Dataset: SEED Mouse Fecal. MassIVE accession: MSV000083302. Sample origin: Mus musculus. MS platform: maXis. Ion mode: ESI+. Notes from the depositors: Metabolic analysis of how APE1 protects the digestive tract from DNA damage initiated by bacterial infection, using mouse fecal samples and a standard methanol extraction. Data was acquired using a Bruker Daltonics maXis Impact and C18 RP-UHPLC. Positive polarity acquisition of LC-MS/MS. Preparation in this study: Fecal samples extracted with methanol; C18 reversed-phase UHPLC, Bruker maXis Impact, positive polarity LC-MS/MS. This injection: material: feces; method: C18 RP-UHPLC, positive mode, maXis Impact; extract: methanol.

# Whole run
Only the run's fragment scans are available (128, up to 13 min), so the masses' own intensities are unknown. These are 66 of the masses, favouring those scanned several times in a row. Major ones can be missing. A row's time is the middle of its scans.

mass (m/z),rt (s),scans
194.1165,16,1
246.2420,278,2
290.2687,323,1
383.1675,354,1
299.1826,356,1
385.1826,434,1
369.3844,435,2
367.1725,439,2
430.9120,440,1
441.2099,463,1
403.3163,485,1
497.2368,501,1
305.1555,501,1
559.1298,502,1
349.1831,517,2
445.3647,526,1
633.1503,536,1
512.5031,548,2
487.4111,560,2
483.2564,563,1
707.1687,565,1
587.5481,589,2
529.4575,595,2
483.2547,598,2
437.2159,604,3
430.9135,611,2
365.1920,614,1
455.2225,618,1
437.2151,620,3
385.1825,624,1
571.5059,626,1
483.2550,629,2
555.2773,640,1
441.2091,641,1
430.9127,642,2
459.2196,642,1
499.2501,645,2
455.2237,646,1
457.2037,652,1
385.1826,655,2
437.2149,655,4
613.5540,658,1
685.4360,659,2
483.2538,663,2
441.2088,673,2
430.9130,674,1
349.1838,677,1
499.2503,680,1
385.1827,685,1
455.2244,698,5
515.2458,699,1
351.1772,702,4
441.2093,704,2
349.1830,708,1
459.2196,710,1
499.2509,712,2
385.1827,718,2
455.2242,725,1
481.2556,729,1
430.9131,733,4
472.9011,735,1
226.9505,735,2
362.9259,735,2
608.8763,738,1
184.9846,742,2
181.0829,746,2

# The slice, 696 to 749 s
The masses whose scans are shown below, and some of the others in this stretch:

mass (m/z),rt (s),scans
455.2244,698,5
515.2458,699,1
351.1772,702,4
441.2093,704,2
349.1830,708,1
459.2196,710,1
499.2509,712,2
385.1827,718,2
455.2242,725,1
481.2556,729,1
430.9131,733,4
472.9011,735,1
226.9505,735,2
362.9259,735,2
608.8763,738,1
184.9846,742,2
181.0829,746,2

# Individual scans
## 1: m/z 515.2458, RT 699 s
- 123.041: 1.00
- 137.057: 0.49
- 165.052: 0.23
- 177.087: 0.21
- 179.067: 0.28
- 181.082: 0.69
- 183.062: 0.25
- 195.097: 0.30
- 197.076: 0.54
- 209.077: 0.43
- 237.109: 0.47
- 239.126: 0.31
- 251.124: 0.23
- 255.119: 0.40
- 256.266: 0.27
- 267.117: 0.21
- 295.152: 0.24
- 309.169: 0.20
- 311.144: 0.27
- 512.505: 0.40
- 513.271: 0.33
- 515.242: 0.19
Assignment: Best ion formula, uncertain: C21H35N6O9+. The call may need more than this one scan.

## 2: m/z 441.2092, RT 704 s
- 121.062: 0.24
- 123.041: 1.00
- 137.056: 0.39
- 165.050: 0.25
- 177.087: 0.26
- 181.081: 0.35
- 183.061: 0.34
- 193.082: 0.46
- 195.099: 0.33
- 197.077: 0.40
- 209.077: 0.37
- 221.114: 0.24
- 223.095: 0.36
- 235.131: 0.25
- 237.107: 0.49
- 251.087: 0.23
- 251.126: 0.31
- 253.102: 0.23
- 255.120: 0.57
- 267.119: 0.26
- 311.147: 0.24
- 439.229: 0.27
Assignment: Ion C20H34NaO9+, likely [M+Na]+ of C20H34O9; structure open. This scan alone may not settle the call.
Peak formulas, by exact mass:
  m/z 251.087 C11H16NaO5+ loss of C9H18O4
  m/z 253.102 C11H18NaO5+ loss of C9H16O4

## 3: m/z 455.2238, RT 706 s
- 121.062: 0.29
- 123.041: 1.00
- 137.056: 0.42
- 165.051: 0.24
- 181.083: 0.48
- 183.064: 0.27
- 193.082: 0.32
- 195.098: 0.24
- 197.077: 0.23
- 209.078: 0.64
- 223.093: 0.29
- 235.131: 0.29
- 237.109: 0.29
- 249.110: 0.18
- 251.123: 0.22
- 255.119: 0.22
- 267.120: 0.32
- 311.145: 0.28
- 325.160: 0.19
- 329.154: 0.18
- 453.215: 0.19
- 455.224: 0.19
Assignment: Ion C21H36NaO9+, likely [M+Na]+ of C21H36O9; structure open. This scan alone may not settle the call.
Peak formulas, by exact mass:
  m/z 251.123 C12H20NaO4+
  m/z 311.145 C14H24NaO6+ loss of C7H12O3
  m/z 325.160 C15H26NaO6+ loss of C6H10O3
  m/z 329.154 C14H26NaO7+ loss of C7H10O2
  m/z 455.224 precursor

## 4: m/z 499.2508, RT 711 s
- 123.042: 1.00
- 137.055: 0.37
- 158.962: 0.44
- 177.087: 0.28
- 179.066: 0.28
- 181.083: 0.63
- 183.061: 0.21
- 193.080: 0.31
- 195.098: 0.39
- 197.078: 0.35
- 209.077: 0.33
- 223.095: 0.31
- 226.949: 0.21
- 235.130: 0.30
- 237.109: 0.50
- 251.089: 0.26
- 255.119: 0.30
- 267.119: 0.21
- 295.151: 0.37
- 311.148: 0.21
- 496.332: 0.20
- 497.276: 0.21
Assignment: Best ion formula, uncertain: C23H40NaO10+. This scan alone may not settle the call.

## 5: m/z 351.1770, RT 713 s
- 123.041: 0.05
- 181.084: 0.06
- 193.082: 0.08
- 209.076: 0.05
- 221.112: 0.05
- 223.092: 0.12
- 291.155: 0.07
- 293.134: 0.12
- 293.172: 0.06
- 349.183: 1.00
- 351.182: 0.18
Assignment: Best ion formula, uncertain: C17H28NaO6+. The call may need more than this one scan. Some main peaks are unassigned, so the spectrum may be mixed.

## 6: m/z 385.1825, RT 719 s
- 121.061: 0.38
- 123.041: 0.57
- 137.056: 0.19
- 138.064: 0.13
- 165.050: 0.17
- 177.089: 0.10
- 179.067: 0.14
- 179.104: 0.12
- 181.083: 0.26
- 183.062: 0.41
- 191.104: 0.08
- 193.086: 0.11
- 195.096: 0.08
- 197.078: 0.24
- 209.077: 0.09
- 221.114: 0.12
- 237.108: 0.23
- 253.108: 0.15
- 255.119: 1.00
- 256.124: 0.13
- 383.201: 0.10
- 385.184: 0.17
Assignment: Best ion formula, uncertain: C17H30NaO8+.
Peak formulas, by exact mass:
  m/z 191.104 C10H16NaO2+ loss of C7H14O6
  m/z 385.184 precursor

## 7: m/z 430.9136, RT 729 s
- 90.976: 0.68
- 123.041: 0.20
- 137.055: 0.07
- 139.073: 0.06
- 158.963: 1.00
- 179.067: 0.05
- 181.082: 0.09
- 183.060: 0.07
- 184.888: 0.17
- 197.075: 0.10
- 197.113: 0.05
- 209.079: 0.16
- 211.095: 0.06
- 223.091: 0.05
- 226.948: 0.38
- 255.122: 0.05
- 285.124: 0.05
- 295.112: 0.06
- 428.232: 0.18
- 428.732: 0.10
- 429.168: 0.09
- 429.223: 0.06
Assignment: Reads as salt cluster ion. This scan alone may not settle the call.

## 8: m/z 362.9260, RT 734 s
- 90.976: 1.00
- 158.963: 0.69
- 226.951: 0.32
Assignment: Reads as salt cluster ion.

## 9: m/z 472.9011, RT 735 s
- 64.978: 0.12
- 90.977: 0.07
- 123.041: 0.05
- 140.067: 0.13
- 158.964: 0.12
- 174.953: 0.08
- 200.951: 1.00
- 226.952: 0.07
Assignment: Reads as inorganic or metal-containing ion.

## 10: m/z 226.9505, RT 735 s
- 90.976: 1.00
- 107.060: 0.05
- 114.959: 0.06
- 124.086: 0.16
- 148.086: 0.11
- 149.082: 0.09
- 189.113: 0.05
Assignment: Reads as salt cluster ion. This scan alone may not settle the call.

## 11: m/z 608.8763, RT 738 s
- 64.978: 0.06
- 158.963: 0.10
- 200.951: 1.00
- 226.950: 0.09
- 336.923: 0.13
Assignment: Reads as inorganic or metal-containing ion.

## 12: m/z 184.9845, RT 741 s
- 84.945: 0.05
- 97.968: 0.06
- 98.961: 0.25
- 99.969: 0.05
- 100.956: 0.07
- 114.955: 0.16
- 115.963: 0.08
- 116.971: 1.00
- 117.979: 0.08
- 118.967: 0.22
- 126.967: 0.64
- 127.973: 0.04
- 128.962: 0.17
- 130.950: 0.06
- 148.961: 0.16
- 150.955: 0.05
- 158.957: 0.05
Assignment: Reads as inorganic or metal-containing ion.

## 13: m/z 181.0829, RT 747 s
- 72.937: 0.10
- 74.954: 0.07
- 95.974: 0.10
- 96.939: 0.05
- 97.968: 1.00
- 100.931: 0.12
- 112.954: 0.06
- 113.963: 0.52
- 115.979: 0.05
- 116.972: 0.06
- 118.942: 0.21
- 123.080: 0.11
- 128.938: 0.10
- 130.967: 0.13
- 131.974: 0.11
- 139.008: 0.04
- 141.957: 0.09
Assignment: Reads as inorganic or metal-containing ion.

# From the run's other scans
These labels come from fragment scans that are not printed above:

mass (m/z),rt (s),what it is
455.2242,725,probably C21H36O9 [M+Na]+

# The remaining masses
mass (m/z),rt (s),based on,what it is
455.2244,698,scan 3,probably C21H36O9 [M+Na]+
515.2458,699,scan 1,tentatively C21H35N6O9+
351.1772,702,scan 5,tentatively C17H28NaO6+ (the spectrum may be mixed)
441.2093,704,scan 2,probably C20H34O9 [M+Na]+
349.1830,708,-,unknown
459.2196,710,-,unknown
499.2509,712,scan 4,tentatively C23H40NaO10+
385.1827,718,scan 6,tentatively C17H30NaO8+
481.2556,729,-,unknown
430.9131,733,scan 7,probably a salt cluster ion
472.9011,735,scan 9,probably an inorganic or metal-containing ion
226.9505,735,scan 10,probably a salt cluster ion
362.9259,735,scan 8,probably a salt cluster ion
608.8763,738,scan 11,probably an inorganic or metal-containing ion
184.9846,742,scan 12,probably an inorganic or metal-containing ion
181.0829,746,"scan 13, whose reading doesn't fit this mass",unknown